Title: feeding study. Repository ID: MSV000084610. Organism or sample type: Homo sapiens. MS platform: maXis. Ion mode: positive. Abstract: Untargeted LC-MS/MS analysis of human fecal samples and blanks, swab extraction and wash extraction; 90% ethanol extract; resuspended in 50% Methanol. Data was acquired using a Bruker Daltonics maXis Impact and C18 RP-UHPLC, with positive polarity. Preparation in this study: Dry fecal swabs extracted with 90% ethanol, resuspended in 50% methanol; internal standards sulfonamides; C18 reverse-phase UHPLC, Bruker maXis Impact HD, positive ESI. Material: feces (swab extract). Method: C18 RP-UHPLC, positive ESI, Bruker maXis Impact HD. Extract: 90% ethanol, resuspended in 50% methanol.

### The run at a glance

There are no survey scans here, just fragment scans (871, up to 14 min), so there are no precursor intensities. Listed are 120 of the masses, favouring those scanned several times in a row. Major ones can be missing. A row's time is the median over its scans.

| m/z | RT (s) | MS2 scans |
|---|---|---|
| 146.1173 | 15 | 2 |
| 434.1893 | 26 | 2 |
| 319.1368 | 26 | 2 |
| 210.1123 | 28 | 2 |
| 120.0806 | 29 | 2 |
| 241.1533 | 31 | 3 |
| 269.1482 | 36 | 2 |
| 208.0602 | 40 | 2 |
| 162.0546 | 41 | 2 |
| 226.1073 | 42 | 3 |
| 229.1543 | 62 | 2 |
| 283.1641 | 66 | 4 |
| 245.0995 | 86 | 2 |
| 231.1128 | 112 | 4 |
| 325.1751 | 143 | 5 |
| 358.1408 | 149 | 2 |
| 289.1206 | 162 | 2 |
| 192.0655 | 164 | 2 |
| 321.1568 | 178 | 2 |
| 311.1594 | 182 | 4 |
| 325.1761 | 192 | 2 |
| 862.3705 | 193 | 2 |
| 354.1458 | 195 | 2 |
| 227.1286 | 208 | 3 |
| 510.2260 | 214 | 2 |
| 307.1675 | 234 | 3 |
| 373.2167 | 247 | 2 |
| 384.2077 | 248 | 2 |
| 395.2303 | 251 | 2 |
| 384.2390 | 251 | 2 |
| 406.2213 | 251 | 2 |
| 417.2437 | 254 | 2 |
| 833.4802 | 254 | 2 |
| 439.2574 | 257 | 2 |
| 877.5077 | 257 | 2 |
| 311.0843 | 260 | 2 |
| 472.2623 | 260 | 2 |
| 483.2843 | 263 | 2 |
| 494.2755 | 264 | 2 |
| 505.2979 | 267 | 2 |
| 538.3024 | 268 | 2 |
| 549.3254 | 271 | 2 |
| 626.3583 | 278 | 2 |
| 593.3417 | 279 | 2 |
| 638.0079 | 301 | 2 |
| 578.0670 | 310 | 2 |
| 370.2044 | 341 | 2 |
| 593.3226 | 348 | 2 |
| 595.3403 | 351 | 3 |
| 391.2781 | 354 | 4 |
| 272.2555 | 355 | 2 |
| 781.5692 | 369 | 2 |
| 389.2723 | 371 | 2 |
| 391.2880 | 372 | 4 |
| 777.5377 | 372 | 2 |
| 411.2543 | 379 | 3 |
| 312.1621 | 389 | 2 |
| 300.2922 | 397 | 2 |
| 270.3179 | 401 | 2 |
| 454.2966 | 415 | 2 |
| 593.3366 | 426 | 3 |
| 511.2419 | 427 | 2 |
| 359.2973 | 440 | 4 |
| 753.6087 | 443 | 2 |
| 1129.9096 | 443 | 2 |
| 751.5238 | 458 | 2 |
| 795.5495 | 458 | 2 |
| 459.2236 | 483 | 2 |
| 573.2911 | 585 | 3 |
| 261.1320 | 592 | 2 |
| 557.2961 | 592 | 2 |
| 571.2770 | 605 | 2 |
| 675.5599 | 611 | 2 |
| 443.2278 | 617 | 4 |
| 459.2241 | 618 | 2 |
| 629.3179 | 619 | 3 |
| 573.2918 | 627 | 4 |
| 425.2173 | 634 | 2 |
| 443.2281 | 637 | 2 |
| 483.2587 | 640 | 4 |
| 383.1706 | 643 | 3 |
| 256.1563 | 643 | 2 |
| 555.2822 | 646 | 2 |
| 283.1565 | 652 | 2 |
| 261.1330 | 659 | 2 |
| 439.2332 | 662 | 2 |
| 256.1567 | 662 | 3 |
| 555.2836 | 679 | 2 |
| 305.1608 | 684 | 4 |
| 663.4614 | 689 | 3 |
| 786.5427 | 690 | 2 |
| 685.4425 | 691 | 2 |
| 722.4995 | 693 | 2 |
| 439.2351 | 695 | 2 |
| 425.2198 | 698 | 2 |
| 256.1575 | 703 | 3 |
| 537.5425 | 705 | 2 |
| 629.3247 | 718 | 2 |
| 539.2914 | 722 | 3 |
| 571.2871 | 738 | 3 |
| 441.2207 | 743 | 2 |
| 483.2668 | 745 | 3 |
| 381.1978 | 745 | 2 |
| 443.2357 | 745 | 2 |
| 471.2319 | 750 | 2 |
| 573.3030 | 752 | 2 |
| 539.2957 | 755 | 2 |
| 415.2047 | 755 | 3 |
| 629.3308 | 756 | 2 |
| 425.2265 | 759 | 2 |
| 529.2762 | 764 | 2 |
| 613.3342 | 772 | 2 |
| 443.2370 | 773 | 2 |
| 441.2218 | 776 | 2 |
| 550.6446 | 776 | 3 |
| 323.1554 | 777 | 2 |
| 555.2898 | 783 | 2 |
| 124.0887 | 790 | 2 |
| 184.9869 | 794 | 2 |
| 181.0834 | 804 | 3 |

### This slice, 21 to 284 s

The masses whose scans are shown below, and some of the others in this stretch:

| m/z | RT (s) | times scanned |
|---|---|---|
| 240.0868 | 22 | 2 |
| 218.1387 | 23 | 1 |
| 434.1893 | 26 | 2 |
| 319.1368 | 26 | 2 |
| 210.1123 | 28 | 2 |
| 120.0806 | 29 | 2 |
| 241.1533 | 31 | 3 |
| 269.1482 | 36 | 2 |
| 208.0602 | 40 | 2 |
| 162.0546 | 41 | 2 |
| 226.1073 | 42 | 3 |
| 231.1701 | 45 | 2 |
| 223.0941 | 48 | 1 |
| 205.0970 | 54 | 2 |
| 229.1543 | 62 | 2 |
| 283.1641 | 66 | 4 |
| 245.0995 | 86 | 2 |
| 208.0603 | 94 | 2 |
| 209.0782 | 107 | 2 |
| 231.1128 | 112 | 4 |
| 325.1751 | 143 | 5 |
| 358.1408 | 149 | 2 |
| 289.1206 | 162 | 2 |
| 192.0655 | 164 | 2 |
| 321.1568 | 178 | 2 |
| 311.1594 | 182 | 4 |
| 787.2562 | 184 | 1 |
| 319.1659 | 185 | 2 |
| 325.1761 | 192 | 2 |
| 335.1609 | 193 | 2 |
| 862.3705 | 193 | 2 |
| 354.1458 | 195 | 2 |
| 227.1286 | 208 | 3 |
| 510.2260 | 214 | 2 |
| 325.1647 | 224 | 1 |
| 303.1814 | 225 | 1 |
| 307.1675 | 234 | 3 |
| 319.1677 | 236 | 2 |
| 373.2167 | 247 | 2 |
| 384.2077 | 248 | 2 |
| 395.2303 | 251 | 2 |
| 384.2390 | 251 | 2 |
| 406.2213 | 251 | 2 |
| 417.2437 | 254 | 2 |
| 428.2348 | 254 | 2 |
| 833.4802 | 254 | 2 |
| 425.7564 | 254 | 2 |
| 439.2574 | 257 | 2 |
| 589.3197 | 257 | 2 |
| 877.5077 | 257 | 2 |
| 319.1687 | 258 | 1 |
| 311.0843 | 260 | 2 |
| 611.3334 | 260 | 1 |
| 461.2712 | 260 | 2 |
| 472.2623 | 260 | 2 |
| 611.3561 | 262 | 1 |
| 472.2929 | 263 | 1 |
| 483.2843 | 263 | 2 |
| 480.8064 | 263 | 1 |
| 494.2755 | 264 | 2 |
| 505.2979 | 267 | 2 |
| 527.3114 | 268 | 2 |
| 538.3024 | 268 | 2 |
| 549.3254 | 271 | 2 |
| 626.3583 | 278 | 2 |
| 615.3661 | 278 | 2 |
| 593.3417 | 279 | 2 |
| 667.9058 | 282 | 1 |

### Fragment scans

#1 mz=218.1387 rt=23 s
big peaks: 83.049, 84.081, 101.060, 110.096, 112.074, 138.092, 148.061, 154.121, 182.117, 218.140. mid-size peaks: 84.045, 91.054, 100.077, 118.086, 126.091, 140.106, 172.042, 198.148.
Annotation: Tentative composition C10H20NO4+. (p = 0.54).
Peak formulas, by exact mass: 218.140 = C10H20NO4+ precursor; 182.117 = C10H16NO2+ (2 H2O lost); 148.061 = C5H10NO4+ (C5H10 lost); 138.092 = C8H12NO+; 126.091 = C7H12NO+ (C3H8O3 lost); 118.086 = C5H12NO2+ (C5H8O2 lost); 101.060 = C5H9O2+ (C5H11NO2 lost); 100.077 = C5H10NO+ (C5H10O3 lost); 91.054 = C7H7+; 84.081 = C5H10N+ (C5H10O4 lost); 84.045 = C4H6NO+ (C6H14O3 lost); 83.049 = C5H7O+ (C5H13NO3 lost)

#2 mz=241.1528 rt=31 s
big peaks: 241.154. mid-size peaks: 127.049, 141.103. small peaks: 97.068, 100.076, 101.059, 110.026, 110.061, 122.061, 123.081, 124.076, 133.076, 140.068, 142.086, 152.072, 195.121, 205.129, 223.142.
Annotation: Neutral losses: H2O to 223.142.

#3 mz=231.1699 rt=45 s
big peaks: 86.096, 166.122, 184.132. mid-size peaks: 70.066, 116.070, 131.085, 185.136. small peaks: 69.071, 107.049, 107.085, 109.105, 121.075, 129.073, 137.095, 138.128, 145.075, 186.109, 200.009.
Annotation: Tentative composition C11H23N2O3+. This scan alone may not settle the call. (p = 0.67).
Peak formulas, by exact mass: 166.122 = C10H16NO+; 138.128 = C9H16N+ (C2H7NO3 lost); 137.095 = C9H13O+; 131.085 = C10H11+; 116.070 = C5H10NO2+ (C6H13NO lost); 107.085 = C8H11+; 107.049 = C7H7O+; 86.096 = C5H12N+ (C6H11NO3 lost); 70.066 = C4H8N+ (C7H15NO3 lost); 69.071 = C5H9+ (C6H14N2O3 lost)
Candidates for C11H22N2O3 [M+H]+, with the chance of each: H-Ile-Val-OH, CCC(C)C(N)C(=O)NC(C(=O)O)C(C)C, p=7%; Leucylvaline, CC(C)CC(N)C(=O)NC(C(=O)O)C(C)C, p=6%; other, p=87%

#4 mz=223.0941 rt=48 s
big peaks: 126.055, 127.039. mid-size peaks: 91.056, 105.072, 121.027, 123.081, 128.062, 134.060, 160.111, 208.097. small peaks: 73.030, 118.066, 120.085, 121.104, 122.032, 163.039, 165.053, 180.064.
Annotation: Small ions: 73.030 C3H5O2+.

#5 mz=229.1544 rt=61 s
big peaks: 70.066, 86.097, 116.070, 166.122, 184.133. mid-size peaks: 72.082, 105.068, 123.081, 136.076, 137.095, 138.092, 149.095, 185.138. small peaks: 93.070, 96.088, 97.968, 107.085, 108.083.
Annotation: Tentative composition C11H21N2O3+. This scan alone may not settle the call. (p = 0.64).
Peak formulas, by exact mass: 184.133 = C10H18NO2+ (CH3NO lost); 166.122 = C10H16NO+ (CH5NO2 lost); 138.092 = C8H12NO+ (C3H9NO2 lost); 136.076 = C8H10NO+; 123.081 = C8H11O+ (C3H10N2O2 lost); 116.070 = C5H10NO2+ (C6H11NO lost); 107.085 = C8H11+ (C3H10N2O3 lost); 93.070 = C7H9+ (C4H12N2O3 lost); 86.097 = C5H12N+ (C6H9NO3 lost); 72.082 = C4H10N+ (C7H11NO3 lost); 70.066 = C4H8N+ (C7H13NO3 lost)

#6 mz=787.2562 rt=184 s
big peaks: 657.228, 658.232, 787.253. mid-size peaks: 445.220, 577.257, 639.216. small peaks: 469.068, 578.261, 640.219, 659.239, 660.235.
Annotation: Tentative composition C31H44N6O16P+.

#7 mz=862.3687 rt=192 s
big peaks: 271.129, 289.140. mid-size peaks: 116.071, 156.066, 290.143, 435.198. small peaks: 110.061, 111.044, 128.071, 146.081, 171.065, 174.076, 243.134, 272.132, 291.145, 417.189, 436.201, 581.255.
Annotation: Small ions: 146.081 C6H12NO3+, 116.071 C5H10NO2+.

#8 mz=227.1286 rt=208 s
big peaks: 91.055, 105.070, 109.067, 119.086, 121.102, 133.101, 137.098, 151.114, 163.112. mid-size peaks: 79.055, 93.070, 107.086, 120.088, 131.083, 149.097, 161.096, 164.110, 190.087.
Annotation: C12H19O4+; most likely C12H18O4 as [M+H]+. No structure assigned. (p = 0.74).
Peak formulas, by exact mass: 163.112 = C11H15O+ (CH2O2 + H2O lost); 161.096 = C11H13O+; 151.114 = C10H15O+ (C2H4O3 lost); 149.097 = C10H13O+ (C2H6O3 lost); 137.098 = C9H13O+ (C3H6O3 lost); 133.101 = C10H13+ (C2H6O4 lost); 121.102 = C9H13+ (C3H6O4 lost); 119.086 = C9H11+ (C3H8O4 lost); 109.067 = C7H9O+ (C5H10O3 lost); 107.086 = C8H11+ (C4H8O4 lost); 105.070 = C8H9+ (C4H10O4 lost); 93.070 = C7H9+ (C5H10O4 lost); 91.055 = C7H7+ (C5H12O4 lost); 79.055 = C6H7+ (C6H12O4 lost)

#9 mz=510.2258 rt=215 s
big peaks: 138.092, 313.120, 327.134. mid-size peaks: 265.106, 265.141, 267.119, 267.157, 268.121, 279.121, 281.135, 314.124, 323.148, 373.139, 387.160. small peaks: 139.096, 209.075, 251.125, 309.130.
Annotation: Unassigned.

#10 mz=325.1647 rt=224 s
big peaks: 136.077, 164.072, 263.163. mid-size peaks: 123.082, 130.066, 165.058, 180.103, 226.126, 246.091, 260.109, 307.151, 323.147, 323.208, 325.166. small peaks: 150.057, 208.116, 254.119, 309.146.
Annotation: Tentative composition C15H26NaO6+. This ion alone may not settle the call. Much of the strong signal is not assigned to this ion.

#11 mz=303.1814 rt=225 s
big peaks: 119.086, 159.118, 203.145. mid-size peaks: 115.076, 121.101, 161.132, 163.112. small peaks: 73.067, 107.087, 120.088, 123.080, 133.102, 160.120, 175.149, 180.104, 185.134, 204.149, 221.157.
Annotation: Tentative composition C15H27O6+. (p = 0.75).
Peak formulas, by exact mass: 203.145 = C14H19O+; 185.134 = C14H17+; 175.149 = C13H19+; 163.112 = C11H15O+; 161.132 = C12H17+; 159.118 = C12H15+; 133.102 = C10H13+; 123.080 = C8H11O+ (C7H16O5 lost); 121.101 = C9H13+ (C6H14O6 lost); 119.086 = C9H11+; 115.076 = C6H11O2+ (C9H16O4 lost); 107.087 = C8H11+ (C7H16O6 lost); 73.067 = C4H9O+

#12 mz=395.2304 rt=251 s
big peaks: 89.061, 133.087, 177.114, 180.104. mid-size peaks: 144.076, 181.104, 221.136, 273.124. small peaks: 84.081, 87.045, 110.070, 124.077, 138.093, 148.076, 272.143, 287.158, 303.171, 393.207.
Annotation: Small ions: 89.061 C4H9O2+, 87.045 C4H7O2+, 84.081 C5H10N+.

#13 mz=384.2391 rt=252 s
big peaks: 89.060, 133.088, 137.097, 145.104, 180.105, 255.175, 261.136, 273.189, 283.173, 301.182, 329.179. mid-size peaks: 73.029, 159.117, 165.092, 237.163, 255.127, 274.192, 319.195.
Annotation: Small ions: 89.060 C4H9O2+, 73.029 C3H5O2+. Ranked ion formulas (unconfirmed): C20H34NO6+ 0.29.

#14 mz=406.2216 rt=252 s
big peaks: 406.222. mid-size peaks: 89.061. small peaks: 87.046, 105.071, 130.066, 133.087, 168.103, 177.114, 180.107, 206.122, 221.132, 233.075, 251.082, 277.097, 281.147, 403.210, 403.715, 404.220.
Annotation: Small ions: 130.066 C9H8N+, 105.071 C8H9+, 89.061 C4H9O2+, 87.046 C4H7O2+.

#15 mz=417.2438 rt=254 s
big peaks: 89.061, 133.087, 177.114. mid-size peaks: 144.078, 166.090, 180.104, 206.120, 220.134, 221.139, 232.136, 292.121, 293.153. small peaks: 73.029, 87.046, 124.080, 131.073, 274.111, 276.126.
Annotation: Small ions: 89.061 C4H9O2+, 87.046 C4H7O2+, 73.029 C3H5O2+. Ranked ion formulas (unconfirmed): C23H33N2O5+ 0.10.

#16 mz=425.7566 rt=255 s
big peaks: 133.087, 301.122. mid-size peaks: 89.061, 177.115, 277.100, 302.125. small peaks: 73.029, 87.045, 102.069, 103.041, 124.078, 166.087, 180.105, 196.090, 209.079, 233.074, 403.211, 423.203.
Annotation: Small ions: 89.061 C4H9O2+, 87.045 C4H7O2+, 73.029 C3H5O2+.

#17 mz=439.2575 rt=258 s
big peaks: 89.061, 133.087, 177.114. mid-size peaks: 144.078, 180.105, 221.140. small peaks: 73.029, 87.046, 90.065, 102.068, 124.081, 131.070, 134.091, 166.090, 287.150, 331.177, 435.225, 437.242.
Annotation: Small ions: 89.061 C4H9O2+, 87.046 C4H7O2+, 73.029 C3H5O2+.

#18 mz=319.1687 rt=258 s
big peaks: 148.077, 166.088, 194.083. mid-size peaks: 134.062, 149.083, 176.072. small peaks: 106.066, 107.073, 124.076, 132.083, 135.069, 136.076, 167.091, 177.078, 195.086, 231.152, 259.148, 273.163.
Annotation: C17H23N2O4+; most likely C17H22N2O4 as [M+H]+. No structure assigned. (p = 0.88).
Peak formulas, by exact mass: 259.148 = C15H19N2O2+ (C2H4O2 lost); 194.083 = C10H12NO3+ (C7H11NO lost); 176.072 = C10H10NO2+ (C7H13NO2 lost); 166.088 = C9H12NO2+ (C8H11NO2 lost); 148.077 = C9H10NO+ (C8H13NO3 lost); 134.062 = C8H8NO+ (C9H15NO3 lost); 132.083 = C9H10N+ (C8H13NO4 lost); 124.076 = C7H10NO+ (C10H13NO3 lost); 106.066 = C7H8N+

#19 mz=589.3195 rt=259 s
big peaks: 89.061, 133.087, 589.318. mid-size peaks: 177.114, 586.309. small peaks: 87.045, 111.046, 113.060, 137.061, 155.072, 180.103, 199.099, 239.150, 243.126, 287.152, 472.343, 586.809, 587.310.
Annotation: Small ions: 111.046 C6H7O2+, 89.061 C4H9O2+, 87.045 C4H7O2+.

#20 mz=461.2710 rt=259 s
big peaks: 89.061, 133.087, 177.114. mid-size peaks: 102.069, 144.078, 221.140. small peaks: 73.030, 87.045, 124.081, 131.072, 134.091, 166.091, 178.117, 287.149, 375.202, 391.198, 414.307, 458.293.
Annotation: Small ions: 89.061 C4H9O2+, 87.045 C4H7O2+.

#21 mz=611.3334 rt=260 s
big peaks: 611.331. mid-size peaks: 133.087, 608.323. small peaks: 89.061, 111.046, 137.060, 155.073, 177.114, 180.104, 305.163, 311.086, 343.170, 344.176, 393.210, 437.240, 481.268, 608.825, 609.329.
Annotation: Small ions: 111.046 C6H7O2+, 89.061 C4H9O2+.

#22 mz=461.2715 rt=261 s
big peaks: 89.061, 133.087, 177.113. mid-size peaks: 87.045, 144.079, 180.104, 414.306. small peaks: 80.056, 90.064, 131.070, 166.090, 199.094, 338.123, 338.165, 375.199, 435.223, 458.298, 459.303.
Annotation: Small ions: 89.061 C4H9O2+, 87.045 C4H7O2+. Ranked ion formulas (unconfirmed): C22H41N2O6S+ 0.11.

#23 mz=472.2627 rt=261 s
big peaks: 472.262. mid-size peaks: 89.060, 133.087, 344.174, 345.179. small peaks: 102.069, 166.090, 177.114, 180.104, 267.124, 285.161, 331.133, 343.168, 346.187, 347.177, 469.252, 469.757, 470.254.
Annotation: Small ions: 89.060 C4H9O2+. Ranked ion formulas (unconfirmed): C20H44NO7P2+ 0.22.

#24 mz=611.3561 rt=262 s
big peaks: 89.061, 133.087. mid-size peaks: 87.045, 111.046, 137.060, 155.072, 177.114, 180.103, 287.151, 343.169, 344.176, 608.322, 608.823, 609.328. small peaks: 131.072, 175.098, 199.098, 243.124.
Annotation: Small ions: 111.046 C6H7O2+, 89.061 C4H9O2+, 87.045 C4H7O2+.

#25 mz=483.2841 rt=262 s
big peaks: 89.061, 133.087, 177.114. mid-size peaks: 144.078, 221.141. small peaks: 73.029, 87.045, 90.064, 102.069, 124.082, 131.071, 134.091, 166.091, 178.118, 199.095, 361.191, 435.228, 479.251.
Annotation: Small ions: 89.061 C4H9O2+, 87.045 C4H7O2+.

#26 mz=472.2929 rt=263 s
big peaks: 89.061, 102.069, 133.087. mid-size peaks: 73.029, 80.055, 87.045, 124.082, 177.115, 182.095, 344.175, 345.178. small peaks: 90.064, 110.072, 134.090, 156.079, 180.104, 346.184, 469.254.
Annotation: Small ions: 89.061 C4H9O2+, 87.045 C4H7O2+, 73.029 C3H5O2+.

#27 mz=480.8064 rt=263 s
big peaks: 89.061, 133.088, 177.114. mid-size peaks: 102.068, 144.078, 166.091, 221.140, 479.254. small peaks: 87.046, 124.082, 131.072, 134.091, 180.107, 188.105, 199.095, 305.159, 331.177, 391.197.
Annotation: Small ions: 89.061 C4H9O2+, 87.046 C4H7O2+.

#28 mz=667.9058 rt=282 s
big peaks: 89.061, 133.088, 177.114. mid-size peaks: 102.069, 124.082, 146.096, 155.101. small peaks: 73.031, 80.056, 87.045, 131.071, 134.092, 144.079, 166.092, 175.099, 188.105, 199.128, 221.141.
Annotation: Small ions: 89.061 C4H9O2+, 87.045 C4H7O2+.

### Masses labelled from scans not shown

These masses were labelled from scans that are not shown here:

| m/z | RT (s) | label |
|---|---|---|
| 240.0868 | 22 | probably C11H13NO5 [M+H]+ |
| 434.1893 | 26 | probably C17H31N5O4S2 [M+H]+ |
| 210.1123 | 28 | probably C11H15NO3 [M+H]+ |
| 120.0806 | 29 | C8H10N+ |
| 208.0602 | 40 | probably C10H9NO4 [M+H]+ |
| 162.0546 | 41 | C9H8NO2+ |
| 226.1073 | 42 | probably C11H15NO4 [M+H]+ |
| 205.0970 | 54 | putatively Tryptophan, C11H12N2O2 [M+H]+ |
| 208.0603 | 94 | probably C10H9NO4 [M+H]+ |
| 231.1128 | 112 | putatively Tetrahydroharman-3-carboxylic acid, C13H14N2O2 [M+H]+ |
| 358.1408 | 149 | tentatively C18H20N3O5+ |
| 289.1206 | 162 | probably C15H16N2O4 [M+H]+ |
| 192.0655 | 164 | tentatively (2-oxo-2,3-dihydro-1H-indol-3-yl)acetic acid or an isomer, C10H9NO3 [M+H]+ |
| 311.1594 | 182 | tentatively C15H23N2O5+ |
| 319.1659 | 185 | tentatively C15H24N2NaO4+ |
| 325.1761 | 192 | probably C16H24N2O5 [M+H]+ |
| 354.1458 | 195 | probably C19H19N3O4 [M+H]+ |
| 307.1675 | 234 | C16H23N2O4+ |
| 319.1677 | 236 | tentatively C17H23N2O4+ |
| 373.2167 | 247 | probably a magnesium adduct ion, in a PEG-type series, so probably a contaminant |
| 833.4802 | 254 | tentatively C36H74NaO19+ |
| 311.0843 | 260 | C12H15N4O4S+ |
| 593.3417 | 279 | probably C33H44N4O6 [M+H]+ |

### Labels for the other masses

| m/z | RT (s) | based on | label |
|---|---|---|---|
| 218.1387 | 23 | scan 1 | tentatively C10H20NO4+ |
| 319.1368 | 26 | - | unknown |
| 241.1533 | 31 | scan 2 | unknown |
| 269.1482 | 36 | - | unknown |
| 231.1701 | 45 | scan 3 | tentatively C11H23N2O3+ |
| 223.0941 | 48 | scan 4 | unknown |
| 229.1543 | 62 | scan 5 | tentatively C11H21N2O3+ |
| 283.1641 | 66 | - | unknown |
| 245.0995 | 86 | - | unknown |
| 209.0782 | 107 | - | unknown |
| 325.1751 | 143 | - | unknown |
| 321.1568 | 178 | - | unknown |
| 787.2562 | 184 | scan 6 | tentatively C31H44N6O16P+ |
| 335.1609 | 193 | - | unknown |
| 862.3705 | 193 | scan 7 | unknown |
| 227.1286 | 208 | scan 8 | probably C12H18O4 [M+H]+ |
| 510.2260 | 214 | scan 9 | unknown |
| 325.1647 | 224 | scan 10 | tentatively C15H26NaO6+ (the spectrum may be mixed) |
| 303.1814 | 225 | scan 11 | tentatively C15H27O6+ |
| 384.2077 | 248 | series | likely a PEG-type polymer or detergent, one of a series with steps of C2H4O |
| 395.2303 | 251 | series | likely a PEG-type polymer or detergent, one of a series with steps of C2H4O |
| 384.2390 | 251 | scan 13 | unknown |
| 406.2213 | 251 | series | likely a PEG-type polymer or detergent, one of a series with steps of C2H4O |
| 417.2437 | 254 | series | likely a PEG-type polymer or detergent, one of a series with steps of C2H4O |
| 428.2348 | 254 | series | likely a PEG-type polymer or detergent, one of a series with steps of C2H4O |
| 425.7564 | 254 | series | likely a PEG-type polymer or detergent, one of a series with steps of C2H4O |
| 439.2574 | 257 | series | likely a PEG-type polymer or detergent, one of a series with steps of C2H4O |
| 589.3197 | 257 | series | likely a PEG-type polymer or detergent, one of a series with steps of C2H4O |
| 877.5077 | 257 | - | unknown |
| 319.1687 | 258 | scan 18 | probably C17H22N2O4 [M+H]+ |
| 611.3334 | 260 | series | likely a PEG-type polymer or detergent, one of a series with steps of C2H4O |
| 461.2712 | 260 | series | likely a PEG-type polymer or detergent, one of a series with steps of C2H4O |
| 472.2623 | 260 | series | likely a PEG-type polymer or detergent, one of a series with steps of C2H4O |
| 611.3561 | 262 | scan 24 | unknown |
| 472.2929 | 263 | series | likely a PEG-type polymer or detergent, one of a series with steps of C2H4O |
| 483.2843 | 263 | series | likely a PEG-type polymer or detergent, one of a series with steps of C2H4O |
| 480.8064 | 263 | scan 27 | unknown |
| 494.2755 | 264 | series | likely a PEG-type polymer or detergent, one of a series with steps of C2H4O |
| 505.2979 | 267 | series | likely a PEG-type polymer or detergent, one of a series with steps of C2H4O |
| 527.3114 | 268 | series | likely a PEG-type polymer or detergent, one of a series with steps of C2H4O |
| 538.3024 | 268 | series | likely a PEG-type polymer or detergent, one of a series with steps of C2H4O |
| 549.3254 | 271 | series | likely a PEG-type polymer or detergent, one of a series with steps of C2H4O |
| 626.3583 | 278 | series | likely a PEG-type polymer or detergent, one of a series with steps of C2H4O |
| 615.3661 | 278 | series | likely a PEG-type polymer or detergent, one of a series with steps of C2H4O |
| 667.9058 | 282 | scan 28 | unknown |